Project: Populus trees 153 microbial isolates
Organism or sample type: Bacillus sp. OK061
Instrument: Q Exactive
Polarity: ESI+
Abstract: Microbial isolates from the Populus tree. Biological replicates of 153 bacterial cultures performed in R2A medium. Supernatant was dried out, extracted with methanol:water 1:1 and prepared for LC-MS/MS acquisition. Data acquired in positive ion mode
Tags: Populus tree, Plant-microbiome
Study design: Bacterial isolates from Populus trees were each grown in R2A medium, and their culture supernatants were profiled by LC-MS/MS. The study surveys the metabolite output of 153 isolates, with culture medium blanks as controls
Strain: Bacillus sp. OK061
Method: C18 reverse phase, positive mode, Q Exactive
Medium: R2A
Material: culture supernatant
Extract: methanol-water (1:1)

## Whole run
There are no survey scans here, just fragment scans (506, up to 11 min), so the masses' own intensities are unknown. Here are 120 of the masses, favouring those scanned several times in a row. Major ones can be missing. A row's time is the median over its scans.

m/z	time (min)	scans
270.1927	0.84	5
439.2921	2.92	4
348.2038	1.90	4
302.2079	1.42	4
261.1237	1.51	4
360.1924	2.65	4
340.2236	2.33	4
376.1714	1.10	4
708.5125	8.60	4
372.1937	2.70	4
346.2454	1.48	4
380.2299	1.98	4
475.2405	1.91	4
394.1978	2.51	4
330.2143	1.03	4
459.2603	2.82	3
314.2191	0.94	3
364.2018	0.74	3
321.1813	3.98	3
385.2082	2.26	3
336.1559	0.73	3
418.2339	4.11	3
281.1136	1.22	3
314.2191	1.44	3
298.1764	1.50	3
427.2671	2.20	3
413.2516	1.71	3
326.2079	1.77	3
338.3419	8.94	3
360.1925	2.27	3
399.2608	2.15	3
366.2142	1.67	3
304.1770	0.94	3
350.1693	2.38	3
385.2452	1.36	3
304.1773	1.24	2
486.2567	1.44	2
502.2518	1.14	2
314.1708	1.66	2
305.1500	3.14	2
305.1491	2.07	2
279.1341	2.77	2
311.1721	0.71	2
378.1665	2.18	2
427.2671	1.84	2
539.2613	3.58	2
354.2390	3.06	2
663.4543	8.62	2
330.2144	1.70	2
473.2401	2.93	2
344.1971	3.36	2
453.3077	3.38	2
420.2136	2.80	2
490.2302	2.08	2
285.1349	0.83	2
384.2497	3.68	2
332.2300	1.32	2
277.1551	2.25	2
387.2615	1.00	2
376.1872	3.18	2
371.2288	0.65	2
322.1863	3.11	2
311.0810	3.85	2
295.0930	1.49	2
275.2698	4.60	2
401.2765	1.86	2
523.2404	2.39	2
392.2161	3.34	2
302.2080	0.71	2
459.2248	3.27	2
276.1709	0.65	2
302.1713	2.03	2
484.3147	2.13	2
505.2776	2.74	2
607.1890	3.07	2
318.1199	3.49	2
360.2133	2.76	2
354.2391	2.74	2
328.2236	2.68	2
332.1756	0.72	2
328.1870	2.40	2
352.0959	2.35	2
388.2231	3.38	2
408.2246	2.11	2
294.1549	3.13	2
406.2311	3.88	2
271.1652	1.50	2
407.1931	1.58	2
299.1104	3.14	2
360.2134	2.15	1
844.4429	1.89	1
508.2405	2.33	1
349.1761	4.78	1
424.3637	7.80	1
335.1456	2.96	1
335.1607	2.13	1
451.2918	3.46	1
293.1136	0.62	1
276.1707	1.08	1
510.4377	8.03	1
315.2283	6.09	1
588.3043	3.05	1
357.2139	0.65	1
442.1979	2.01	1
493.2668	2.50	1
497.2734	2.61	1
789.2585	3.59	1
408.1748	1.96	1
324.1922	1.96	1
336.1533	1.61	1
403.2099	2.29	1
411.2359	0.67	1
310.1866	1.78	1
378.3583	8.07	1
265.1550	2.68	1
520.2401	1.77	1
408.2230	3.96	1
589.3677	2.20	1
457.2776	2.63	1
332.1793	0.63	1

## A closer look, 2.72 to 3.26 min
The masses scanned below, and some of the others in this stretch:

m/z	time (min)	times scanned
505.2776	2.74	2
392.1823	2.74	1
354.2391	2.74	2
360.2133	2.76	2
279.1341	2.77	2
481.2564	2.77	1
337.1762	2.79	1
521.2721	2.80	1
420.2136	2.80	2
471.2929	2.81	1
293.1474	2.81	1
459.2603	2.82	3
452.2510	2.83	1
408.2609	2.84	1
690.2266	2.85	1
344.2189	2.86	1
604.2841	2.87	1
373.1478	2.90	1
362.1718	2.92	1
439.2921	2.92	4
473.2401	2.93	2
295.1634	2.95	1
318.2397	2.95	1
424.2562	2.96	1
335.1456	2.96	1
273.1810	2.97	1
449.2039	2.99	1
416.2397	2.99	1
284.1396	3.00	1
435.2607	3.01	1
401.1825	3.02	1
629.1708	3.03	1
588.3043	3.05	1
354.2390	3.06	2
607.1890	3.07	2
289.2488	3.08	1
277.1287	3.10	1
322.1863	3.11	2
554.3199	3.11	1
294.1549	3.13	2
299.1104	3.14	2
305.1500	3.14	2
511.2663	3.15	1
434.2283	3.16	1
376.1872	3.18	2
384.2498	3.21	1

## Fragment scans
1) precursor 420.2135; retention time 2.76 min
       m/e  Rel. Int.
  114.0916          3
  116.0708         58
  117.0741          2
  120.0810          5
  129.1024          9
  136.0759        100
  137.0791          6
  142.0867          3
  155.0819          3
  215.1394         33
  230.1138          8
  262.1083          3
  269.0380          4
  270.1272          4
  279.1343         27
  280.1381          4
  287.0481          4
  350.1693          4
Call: Ion formula probably C21H30N3O6+.
Fragment ions:
  279.1343 = C14H19N2O4+ (loss of C7H11NO2)
  270.1272 = C20H16N+
  230.1138 = C9H16N3O4+ (loss of C12H14O2)
  215.1394 = C10H19N2O3+
  136.0759 = C8H10NO+
  129.1024 = C6H13N2O+
  120.0810 = C8H10N+
  116.0708 = C5H10NO2+

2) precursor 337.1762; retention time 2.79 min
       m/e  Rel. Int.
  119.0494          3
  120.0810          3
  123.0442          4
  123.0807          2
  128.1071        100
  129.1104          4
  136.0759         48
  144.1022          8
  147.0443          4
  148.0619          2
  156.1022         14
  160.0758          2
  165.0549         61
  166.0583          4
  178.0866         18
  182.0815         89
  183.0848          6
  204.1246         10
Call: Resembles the [M+H]+ spectrum of a known compound (CCCCC(=O)NC(Cc1ccc(O)cc1)C(=O)O, m/z 266.1387); the precursor differs by +C3H5NO. Likely C17H24N2O5, observed as [M+H]+. Treat the relationship as a lead only.
Fragment ions:
  182.0815 = C9H12NO3+ (loss of C8H13NO2)
  178.0866 = C10H12NO2+ (loss of C7H13NO3)
  165.0549 = C9H9O3+ (loss of C8H16N2O2)
  156.1022 = C8H14NO2+ (loss of C9H11NO3)
  147.0443 = C9H7O2+ (loss of C8H18N2O3)
  136.0759 = C8H10NO+
  128.1071 = C7H14NO+
  123.0442 = C7H7O2+
  120.0810 = C8H10N+
  119.0494 = C8H7O+

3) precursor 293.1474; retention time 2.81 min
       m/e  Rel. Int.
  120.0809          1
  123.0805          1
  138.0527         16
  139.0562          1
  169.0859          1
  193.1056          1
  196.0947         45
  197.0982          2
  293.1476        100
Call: C13H22N2NaO4+; most likely C13H22N2O4 as [M+Na]+. No structure assigned.
Candidates for C13H22N2O4 [M+Na]+, with the chance of each:
  CCC(C)C(NC(C)=O)C(=O)N1CCCC1C(=O)O (in silico) (0.06)
  CC(=O)NC(CC(C)C)C(=O)N1CCCC1C(=O)O (0.04)
  other (0.90)
Fragment ions:
  293.1476 = C13H22N2NaO4+ (precursor)
  196.0947 = C8H15NNaO3+ (loss of C5H7NO)
  138.0527 = C5H9NNaO2+ (loss of C8H13NO2)

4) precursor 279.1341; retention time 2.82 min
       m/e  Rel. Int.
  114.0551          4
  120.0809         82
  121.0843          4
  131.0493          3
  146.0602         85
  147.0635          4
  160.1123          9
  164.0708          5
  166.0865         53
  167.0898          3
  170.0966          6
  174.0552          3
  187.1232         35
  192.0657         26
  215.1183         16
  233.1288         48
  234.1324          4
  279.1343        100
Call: The ion is C14H19N2O4+. Likely class: Carboxylic acids and derivatives.
Fragment ions:
  279.1343 = C14H19N2O4+ (precursor)
  233.1288 = C13H17N2O2+ (loss of CH2O2)
  215.1183 = C13H15N2O+ (loss of CH2O2 + H2O)
  192.0657 = C10H10NO3+ (loss of C4H9NO)
  187.1232 = C12H15N2+ (loss of C2H4O4)
  170.0966 = C12H12N+ (loss of C2H7NO4)
  166.0865 = C9H12NO2+ (loss of C5H7NO2)
  164.0708 = C9H10NO2+ (loss of C5H9NO2)
  160.1123 = C11H14N+ (loss of C3H5NO4)
  146.0602 = C9H8NO+ (loss of C5H11NO3)
  120.0809 = C8H10N+ (loss of C6H9NO4)
  114.0551 = C5H8NO2+ (loss of C9H11NO2)

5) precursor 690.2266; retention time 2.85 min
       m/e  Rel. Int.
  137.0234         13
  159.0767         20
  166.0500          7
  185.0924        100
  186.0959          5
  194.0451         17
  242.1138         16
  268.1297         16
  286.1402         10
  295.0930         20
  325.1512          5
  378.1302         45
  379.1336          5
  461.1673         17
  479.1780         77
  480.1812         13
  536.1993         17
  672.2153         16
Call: Tentative formulas, best first: C37H30F2N7O5+ 0.79; C33H37N3NaO12+ 0.21. If right, neutral C37H29F2N7O5, [M+H]+. Under C37H30F2N7O5+: assigned ions: 672.2153 C37H28F2N7O4+, 242.1138 C10H16N3O4+, 194.0451 C9H8NO4+, 185.0924 C8H13N2O3+, 166.0500 C8H8NO3+, 159.0767 C6H11N2O3+, 137.0234 C7H5O3+. Neutral losses: H2O to 672.2153.

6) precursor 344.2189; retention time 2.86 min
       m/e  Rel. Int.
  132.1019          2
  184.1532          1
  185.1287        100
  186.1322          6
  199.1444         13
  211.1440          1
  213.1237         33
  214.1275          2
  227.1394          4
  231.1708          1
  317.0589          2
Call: Tentative formulas, best first: C16H30N3O5+ 0.10.

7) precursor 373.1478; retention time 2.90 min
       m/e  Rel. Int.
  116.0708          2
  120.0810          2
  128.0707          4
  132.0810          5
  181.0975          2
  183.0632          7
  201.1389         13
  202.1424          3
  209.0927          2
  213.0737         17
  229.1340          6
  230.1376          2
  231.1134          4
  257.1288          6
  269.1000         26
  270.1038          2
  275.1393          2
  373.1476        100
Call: By mass alone: 132.0810 C9H10N+, 128.0707 C6H10NO2+, 120.0810 C8H10N+, 116.0708 C5H10NO2+.

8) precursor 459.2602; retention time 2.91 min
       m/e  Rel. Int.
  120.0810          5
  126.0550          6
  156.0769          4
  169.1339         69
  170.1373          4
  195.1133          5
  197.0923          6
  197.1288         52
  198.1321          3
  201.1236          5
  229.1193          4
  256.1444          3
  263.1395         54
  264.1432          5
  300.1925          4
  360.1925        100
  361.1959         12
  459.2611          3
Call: C24H35N4O5+; most likely C24H34N4O5 as [M+H]+. No structure assigned. Likely class: Polypeptides.
Candidates for C24H34N4O5 [M+H]+, with the chance of each:
  CC(C)C(N)C(=O)N1CCCC1C(=O)N1CCCC1C(=O)NC(Cc1ccccc1)C(=O)O (in silico) (0.23)
  other (0.77)
Fragment ions:
  459.2611 = C24H35N4O5+ (precursor)
  360.1925 = C19H26N3O4+ (loss of C5H9NO)
  263.1395 = C14H19N2O3+ (loss of C10H16N2O2)
  229.1193 = C10H17N2O4+
  201.1236 = C9H17N2O3+
  197.1288 = C10H17N2O2+
  197.0923 = C9H13N2O3+
  195.1133 = C10H15N2O2+
  169.1339 = C9H17N2O+
  156.0769 = C6H10N3O2+
  126.0550 = C6H8NO2+
  120.0810 = C8H10N+

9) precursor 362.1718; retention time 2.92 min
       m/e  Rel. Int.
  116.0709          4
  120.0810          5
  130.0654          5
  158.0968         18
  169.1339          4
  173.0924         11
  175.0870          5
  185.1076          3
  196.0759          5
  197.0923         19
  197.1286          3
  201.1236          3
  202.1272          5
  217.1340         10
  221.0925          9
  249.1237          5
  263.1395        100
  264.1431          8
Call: C18H24N3O5+; most likely C18H23N3O5 as [M+H]+. No structure assigned.
Fragment ions:
  263.1395 = C14H19N2O3+ (loss of C4H5NO2)
  249.1237 = C13H17N2O3+ (loss of C5H7NO2)
  221.0925 = C11H13N2O3+ (loss of C7H11NO2)
  217.1340 = C13H17N2O+ (loss of C5H7NO4)
  197.0923 = C9H13N2O3+ (loss of C9H11NO2)
  196.0759 = C13H10NO+ (loss of C5H14N2O4)
  175.0870 = C10H11N2O+ (loss of C8H13NO4)
  173.0924 = C7H13N2O3+ (loss of C11H11NO2)
  158.0968 = C11H12N+
  130.0654 = C9H8N+
  120.0810 = C8H10N+
  116.0709 = C5H10NO2+

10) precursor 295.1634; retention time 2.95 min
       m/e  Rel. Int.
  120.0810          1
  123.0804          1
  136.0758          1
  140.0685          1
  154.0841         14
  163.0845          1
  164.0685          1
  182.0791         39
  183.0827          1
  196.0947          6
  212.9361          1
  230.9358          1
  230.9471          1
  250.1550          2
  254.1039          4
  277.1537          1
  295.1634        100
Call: C13H24N2NaO4+; most likely C13H24N2O4 as [M+Na]+. No structure assigned.
Fragment ions:
  295.1634 = C13H24N2NaO4+ (precursor)
  196.0947 = C8H15NNaO3+ (loss of C5H9NO)
  182.0791 = C7H13NNaO3+ (loss of C6H11NO)
  154.0841 = C6H13NNaO2+ (loss of C7H11NO2)

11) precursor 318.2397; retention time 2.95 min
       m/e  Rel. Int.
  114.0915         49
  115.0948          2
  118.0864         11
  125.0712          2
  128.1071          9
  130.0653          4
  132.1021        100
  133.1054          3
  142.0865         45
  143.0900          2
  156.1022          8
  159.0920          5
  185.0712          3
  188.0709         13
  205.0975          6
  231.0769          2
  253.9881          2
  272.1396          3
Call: C15H32N3O4+; most likely C15H28N2O4 as [M+NH4]+. No structure assigned. This scan alone may not settle the call.
Fragment ions:
  159.0920 = C10H11N2+
  156.1022 = C8H14NO2+ (loss of C7H18N2O2)
  142.0865 = C7H12NO2+ (loss of C8H20N2O2)
  132.1021 = C6H14NO2+ (loss of C9H18N2O2)
  130.0653 = C9H8N+
  128.1071 = C7H14NO+ (loss of C8H18N2O3)
  118.0864 = C5H12NO2+
  114.0915 = C6H12NO+

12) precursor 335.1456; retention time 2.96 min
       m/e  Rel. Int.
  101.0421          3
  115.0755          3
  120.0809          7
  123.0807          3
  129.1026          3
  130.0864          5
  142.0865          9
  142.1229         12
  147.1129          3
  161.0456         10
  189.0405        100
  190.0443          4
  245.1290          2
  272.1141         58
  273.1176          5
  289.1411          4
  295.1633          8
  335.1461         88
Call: [M+H]+ of C14H26N2O3S2, probably Lipoyllysine, NC(CCCCNC(=O)CCCCC1CCSS1)C(=O)O.
Candidates for C14H26N2O3S2 [M+H]+, with the chance of each:
  Lipoyllysine, NC(CCCCNC(=O)CCCCC1CCSS1)C(=O)O (0.71)
  other (0.29)
Fragment ions:
  335.1461 = C14H27N2O3S2+ (precursor)
  289.1411 = C13H25N2OS2+ (loss of CH2O2)
  272.1141 = C13H22NOS2+ (loss of CH5NO2)
  189.0405 = C8H13OS2+ (piece *C(=O)CCCCC1CCSS1)
  161.0456 = C7H13S2+ (piece *CCCCC1CCSS1)
  142.1229 = C8H16NO+ (loss of C6H11NO2S2)
  142.0865 = C7H12NO2+ (loss of C7H15NOS2)
  130.0864 = C6H12NO2+ (piece *CCCCC(N)C(=O)O)
  120.0809 = C8H10N+

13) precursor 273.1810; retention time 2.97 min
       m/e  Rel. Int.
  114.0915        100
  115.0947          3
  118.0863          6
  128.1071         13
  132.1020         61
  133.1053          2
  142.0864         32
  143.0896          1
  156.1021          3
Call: Appears at about the same time as scan 10, and the two masses fit one molecule, C13H24N2O4, as [M+Na]+ there and [M+H]+ here. So this ion is probably C13H25N2O4+.
Fragment ions:
  142.0864 = C7H12NO2+ (loss of C6H13NO2)
  132.1020 = C6H14NO2+ (loss of C7H11NO2)
  128.1071 = C7H14NO+ (loss of C6H11NO3)
  118.0863 = C5H12NO2+ (loss of C8H13NO2)
  114.0915 = C6H12NO+ (loss of C7H13NO3)

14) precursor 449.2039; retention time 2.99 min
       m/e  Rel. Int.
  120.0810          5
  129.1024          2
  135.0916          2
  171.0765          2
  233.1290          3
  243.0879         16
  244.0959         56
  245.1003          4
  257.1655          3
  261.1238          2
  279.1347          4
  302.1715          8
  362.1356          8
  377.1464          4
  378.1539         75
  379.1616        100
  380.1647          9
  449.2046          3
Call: Tentative formulas, best first: C21H29N4O7+ 0.11.

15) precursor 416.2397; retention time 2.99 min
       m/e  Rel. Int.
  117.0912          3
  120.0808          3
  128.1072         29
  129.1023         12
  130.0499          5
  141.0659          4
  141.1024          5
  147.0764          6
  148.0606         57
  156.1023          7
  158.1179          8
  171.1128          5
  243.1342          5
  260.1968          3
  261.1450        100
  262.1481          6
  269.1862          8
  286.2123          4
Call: C19H34N3O7+; most likely C19H33N3O7 as [M+H]+. No structure assigned.
Fragment ions:
  269.1862 = C14H25N2O3+ (loss of C5H9NO4)
  261.1450 = C11H21N2O5+ (loss of C8H13NO2)
  243.1342 = C11H19N2O4+ (loss of C8H15NO3)
  171.1128 = C8H15N2O2+
  158.1179 = C8H16NO2+
  156.1023 = C8H14NO2+
  148.0606 = C5H10NO4+
  147.0764 = C5H11N2O3+
  141.1024 = C7H13N2O+
  130.0499 = C5H8NO3+
  129.1023 = C6H13N2O+
  128.1072 = C7H14NO+

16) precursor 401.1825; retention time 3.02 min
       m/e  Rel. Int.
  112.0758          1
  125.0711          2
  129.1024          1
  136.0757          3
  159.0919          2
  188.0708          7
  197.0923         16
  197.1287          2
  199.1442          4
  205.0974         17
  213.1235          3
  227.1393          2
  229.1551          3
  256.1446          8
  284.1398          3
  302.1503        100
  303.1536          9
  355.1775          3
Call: C20H25N4O5+; most likely C20H24N4O5 as [M+H]+. No structure assigned. Likely class: Carboxylic acids and derivatives.
Fragment ions:
  302.1503 = C16H20N3O3+ (loss of C4H5NO2)
  256.1446 = C15H18N3O+ (loss of C5H7NO4)
  205.0974 = C11H13N2O2+ (loss of C9H12N2O3)
  199.1442 = C10H19N2O2+
  197.0923 = C9H13N2O3+
  188.0708 = C11H10NO2+

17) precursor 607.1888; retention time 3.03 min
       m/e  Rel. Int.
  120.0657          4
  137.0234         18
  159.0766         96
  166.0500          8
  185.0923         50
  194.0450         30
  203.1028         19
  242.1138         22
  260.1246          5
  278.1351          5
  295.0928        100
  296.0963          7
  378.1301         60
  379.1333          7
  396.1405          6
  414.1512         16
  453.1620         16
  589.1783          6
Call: C26H31N4O13+; most likely C26H30N4O13 as [M+H]+. No structure assigned. Likely class: Peptidomimetics.
Candidates for C26H30N4O13 [M+H]+, with the chance of each:
  Bacillibactin C, CC(O)C(NC(=O)CNC(=O)c1cccc(O)c1O)C(=O)OC(C)C(NC(=O)CNC(=O)c1cccc(O)c1O)C(=O)O (0.44)
  other (0.56)
Fragment ions:
  589.1783 = C26H29N4O12+ (loss of H2O)
  414.1512 = C17H24N3O9+ (loss of C9H7NO4)
  396.1405 = C17H22N3O8+
  378.1301 = C17H20N3O7+
  295.0928 = C13H15N2O6+
  278.1351 = C10H20N3O6+
  260.1246 = C10H18N3O5+
  242.1138 = C10H16N3O4+
  203.1028 = C8H15N2O4+
  194.0450 = C9H8NO4+
  185.0923 = C8H13N2O3+
  166.0500 = C8H8NO3+
  159.0766 = C6H11N2O3+
  137.0234 = C7H5O3+

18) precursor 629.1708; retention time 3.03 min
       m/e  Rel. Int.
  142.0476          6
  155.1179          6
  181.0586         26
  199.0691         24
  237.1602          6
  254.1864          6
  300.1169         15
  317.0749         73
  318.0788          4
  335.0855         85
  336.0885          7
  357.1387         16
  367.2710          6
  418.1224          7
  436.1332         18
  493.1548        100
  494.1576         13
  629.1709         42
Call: Elutes with scan 17, and together they fit one molecule, C26H30N4O13, as [M+H]+ there and [M+Na]+ here. The ion is then C26H30N4NaO13+.
Fragment ions:
  629.1709 = C26H30N4NaO13+ (precursor)
  493.1548 = C19H26N4NaO10+ (loss of C7H4O3)
  436.1332 = C17H23N3NaO9+ (loss of C9H7NO4)
  418.1224 = C17H21N3NaO8+
  335.0855 = C13H16N2NaO7+
  317.0749 = C13H14N2NaO6+
  300.1169 = C10H19N3NaO6+
  254.1864 = C13H24N3O2+
  237.1602 = C13H21N2O2+
  199.0691 = C6H12N2NaO4+
  181.0586 = C6H10N2NaO3+
  155.1179 = C8H15N2O+
  142.0476 = C4H9NNaO3+

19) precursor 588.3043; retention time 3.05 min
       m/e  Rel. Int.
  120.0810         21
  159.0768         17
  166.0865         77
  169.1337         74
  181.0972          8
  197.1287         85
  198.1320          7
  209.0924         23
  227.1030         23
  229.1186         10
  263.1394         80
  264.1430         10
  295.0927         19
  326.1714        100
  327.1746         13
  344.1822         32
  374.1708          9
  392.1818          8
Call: [M+H]+ of C29H41N5O8; probably CC(C)C(NC(=O)C1CCCN1)C(=O)NC(CCC(=O)O)C(=O)N1CCCC1C(=O)NC(Cc1ccccc1)C(=O)O or a near isomer.
Fragment ions:
  392.1818 = C19H26N3O6+ (loss of C10H16N2O2)
  374.1708 = C19H24N3O5+
  344.1822 = C15H26N3O6+
  326.1714 = C15H24N3O5+
  295.0927 = C13H15N2O6+
  263.1394 = C14H19N2O3+
  229.1186 = C10H17N2O4+
  227.1030 = C10H15N2O4+
  209.0924 = C10H13N2O3+
  197.1287 = C10H17N2O2+
  181.0972 = C9H13N2O2+
  169.1337 = C9H17N2O+
  166.0865 = C9H12NO2+
  159.0768 = C6H11N2O3+
  120.0810 = C8H10N+

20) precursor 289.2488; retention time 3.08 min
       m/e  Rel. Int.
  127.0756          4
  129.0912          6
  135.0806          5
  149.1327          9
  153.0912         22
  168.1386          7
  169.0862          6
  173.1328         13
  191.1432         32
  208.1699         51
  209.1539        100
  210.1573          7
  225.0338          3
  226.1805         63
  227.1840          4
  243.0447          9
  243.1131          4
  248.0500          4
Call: Tentative formulas, best first: C15H33N2O3+ 0.08. By mass alone: 129.0912 C7H13O2+.

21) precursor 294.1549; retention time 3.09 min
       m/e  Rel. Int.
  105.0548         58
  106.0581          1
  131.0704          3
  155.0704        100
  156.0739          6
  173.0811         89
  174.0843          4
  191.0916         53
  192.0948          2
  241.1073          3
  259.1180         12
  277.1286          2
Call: C12H24NO7+; most likely C12H20O7 as [M+NH4]+. No structure assigned.
Candidates for C12H20O7 [M+NH4]+, with the chance of each:
  3R-[3R-(3R-Hydroxybutyryloxy)-butyryloxy)buteric acid, CC(O)CC(=O)OC(C)CC(=O)OC(C)CC(=O)O (0.43)
  2-[3-(4-hydroxybutanoyloxy)butanoyloxy]butanoic acid, CCC(OC(=O)CC(C)OC(=O)CCCO)C(=O)O (0.05)
  other (0.52)
Fragment ions:
  259.1180 = C12H19O6+ (loss of H2O + NH3)
  191.0916 = C8H15O5+ (loss of C4H9NO2)
  173.0811 = C8H13O4+ (loss of C4H11NO3)
  155.0704 = C8H11O3+
  105.0548 = C4H9O3+ (loss of C8H15NO4)

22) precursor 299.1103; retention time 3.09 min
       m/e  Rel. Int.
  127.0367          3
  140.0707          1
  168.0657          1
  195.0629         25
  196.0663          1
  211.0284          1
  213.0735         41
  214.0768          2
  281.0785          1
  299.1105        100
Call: Elutes with scan 21, and together they fit one molecule, C12H20O7, as [M+NH4]+ there and [M+Na]+ here. [M+Na]+ of C12H20O7, probably 3R-[3R-(3R-Hydroxybutyryloxy)-butyryloxy)buteric acid, CC(O)CC(=O)OC(C)CC(=O)OC(C)CC(=O)O.
Candidates for C12H20O7 [M+Na]+, with the chance of each:
  3R-[3R-(3R-Hydroxybutyryloxy)-butyryloxy)buteric acid, CC(O)CC(=O)OC(C)CC(=O)OC(C)CC(=O)O (0.71)
  other (0.29)
Fragment ions:
  299.1105 = C12H20NaO7+ (precursor)
  213.0735 = C8H14NaO5+ (loss of C4H6O2)
  195.0629 = C8H12NaO4+ (loss of C4H8O3)
  127.0367 = C4H8NaO3+ (loss of C8H12O4)

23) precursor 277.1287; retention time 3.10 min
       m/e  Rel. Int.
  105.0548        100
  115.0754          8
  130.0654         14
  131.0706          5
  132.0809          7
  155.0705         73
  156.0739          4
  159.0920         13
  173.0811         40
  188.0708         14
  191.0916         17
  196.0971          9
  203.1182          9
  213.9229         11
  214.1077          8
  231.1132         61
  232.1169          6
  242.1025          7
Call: Elutes with scan 22, and the two masses fit one molecule, C12H20O7, as [M+Na]+ there and [M+H]+ here. So this ion is probably C12H21O7+.
Candidates for C12H20O7 [M+H]+, with the chance of each:
  3R-[3R-(3R-Hydroxybutyryloxy)-butyryloxy)buteric acid, CC(O)CC(=O)OC(C)CC(=O)OC(C)CC(=O)O (0.46)
  other (0.54)
Fragment ions:
  191.0916 = C8H15O5+ (loss of C4H6O2)
  173.0811 = C8H13O4+ (loss of C4H8O3)
  155.0705 = C8H11O3+ (loss of C4H10O4)
  115.0754 = C6H11O2+ (loss of C6H10O5)
  105.0548 = C4H9O3+ (loss of C8H12O4)

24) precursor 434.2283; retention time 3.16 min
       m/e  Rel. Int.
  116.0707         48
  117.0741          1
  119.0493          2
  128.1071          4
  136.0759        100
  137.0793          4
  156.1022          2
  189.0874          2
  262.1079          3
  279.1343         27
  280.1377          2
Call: C22H32N3O6+; most likely C22H31N3O6 as [M+H]+. No structure assigned.
Fragment ions:
  279.1343 = C14H19N2O4+ (loss of C8H13NO2)
  136.0759 = C8H10NO+
  128.1071 = C7H14NO+
  116.0707 = C5H10NO2+

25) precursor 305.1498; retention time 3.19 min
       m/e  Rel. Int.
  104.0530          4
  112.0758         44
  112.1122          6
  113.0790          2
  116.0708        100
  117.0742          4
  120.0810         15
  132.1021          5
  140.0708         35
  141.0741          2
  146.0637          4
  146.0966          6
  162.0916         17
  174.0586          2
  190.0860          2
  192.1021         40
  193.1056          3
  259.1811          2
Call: Tentatively CC(=O)NC(Cc1ccccc1)C(=O)N1CCCC1C(=O)O or a related isomer (C16H20N2O4, [M+H]+). This scan alone may not settle the call.
Fragment ions:
  192.1021 = C11H14NO2+ (loss of C5H7NO2)
  162.0916 = C10H12NO+ (loss of C6H9NO3)
  146.0966 = C10H12N+ (loss of C6H9NO4)
  140.0708 = C7H10NO2+ (loss of C9H11NO2)
  132.1021 = C6H14NO2+ (loss of C10H7NO2)
  120.0810 = C8H10N+ (loss of C8H11NO4)
  116.0708 = C5H10NO2+ (loss of C11H11NO2)
  112.1122 = C7H14N+ (loss of C9H7NO4)
  112.0758 = C6H10NO+ (loss of C10H11NO3)

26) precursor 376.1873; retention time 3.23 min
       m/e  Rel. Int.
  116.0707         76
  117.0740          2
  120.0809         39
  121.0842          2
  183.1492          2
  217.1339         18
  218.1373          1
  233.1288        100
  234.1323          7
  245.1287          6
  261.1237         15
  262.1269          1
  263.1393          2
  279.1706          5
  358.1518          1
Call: C19H26N3O5+; most likely C19H25N3O5 as [M+H]+. No structure assigned.
Fragment ions:
  279.1706 = C15H23N2O3+ (loss of C4H3NO2)
  261.1237 = C14H17N2O3+ (loss of C5H9NO2)
  245.1287 = C14H17N2O2+ (loss of C5H9NO3)
  233.1288 = C13H17N2O2+ (loss of C6H9NO3)
  217.1339 = C13H17N2O+ (loss of C6H9NO4)
  120.0809 = C8H10N+
  116.0707 = C5H10NO2+

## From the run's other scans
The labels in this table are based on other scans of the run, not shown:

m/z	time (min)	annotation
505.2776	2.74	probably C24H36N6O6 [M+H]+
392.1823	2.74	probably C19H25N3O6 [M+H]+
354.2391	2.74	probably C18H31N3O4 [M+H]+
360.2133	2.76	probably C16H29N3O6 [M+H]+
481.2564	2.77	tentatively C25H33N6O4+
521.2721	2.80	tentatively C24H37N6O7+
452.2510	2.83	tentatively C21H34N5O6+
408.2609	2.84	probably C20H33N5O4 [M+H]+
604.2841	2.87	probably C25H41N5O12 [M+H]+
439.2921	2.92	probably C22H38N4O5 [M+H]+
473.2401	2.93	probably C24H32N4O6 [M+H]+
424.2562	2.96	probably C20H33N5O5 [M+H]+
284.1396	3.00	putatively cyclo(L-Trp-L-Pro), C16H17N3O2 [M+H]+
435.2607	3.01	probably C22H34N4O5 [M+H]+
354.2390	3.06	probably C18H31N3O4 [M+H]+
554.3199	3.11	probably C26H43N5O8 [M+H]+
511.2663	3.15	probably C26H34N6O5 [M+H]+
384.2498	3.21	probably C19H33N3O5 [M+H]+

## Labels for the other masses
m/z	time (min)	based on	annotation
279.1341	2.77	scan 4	C14H19N2O4+
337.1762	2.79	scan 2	probably C17H24N2O5 [M+H]+
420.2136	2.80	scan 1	tentatively C21H30N3O6+
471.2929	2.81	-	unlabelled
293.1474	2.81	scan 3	probably C13H22N2O4 [M+Na]+
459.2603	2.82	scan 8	probably C24H34N4O5 [M+H]+
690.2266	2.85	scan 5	unlabelled
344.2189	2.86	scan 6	unlabelled
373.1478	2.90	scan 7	unlabelled
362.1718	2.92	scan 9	probably C18H23N3O5 [M+H]+
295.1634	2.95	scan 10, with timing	probably [M+Na]+ of the molecule that gives 273.1810 (C13H24N2O4)
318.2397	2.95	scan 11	probably C15H28N2O4 [M+NH4]+
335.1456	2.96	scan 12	likely Lipoyllysine, C14H26N2O3S2 [M+H]+
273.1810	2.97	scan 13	probably C13H24N2O4 [M+H]+
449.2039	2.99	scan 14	unlabelled
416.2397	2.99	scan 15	probably C19H33N3O7 [M+H]+
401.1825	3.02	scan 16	probably C20H24N4O5 [M+H]+
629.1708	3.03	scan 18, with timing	probably [M+Na]+ of the molecule that gives 607.1890 (C26H30N4O13)
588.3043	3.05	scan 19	likely CC(C)C(NC(=O)C1CCCN1)C(=O)NC(CCC(=O)O)C(=O)N1CCCC1C(=O)NC(Cc1ccccc1)C(=O)O or an isomer, C29H41N5O8 [M+H]+
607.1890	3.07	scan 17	probably C26H30N4O13 [M+H]+
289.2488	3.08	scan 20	unlabelled
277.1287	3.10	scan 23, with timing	probably [M+H]+ of the molecule that gives 299.1104 (C12H20O7)
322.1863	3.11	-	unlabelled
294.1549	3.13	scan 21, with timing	probably [M+NH4]+ of the molecule that gives 299.1104 (C12H20O7)
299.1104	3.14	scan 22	likely 3R-[3R-(3R-Hydroxybutyryloxy)-butyryloxy)buteric acid, C12H20O7 [M+Na]+
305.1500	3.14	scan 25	tentatively CC(=O)NC(Cc1ccccc1)C(=O)N1CCCC1C(=O)O or an isomer, C16H20N2O4 [M+H]+
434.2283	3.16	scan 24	probably C22H31N3O6 [M+H]+
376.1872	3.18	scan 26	probably C19H25N3O5 [M+H]+

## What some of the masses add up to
- At 2.97 min, 2 masses probably come from one molecule, C13H24N2O4: 273.1810 [M+H]+ and 295.1634 [M+Na]+.
- At 3.07 min, 2 masses probably come from one molecule, C26H30N4O13: 607.1890 [M+H]+ and 629.1708 [M+Na]+.
- At 3.14 min, 3 masses probably come from one molecule, likely 3R-[3R-(3R-Hydroxybutyryloxy)-butyryloxy)buteric acid (C12H20O7): 299.1104 [M+Na]+, 277.1287 [M+H]+ and 294.1549 [M+NH4]+.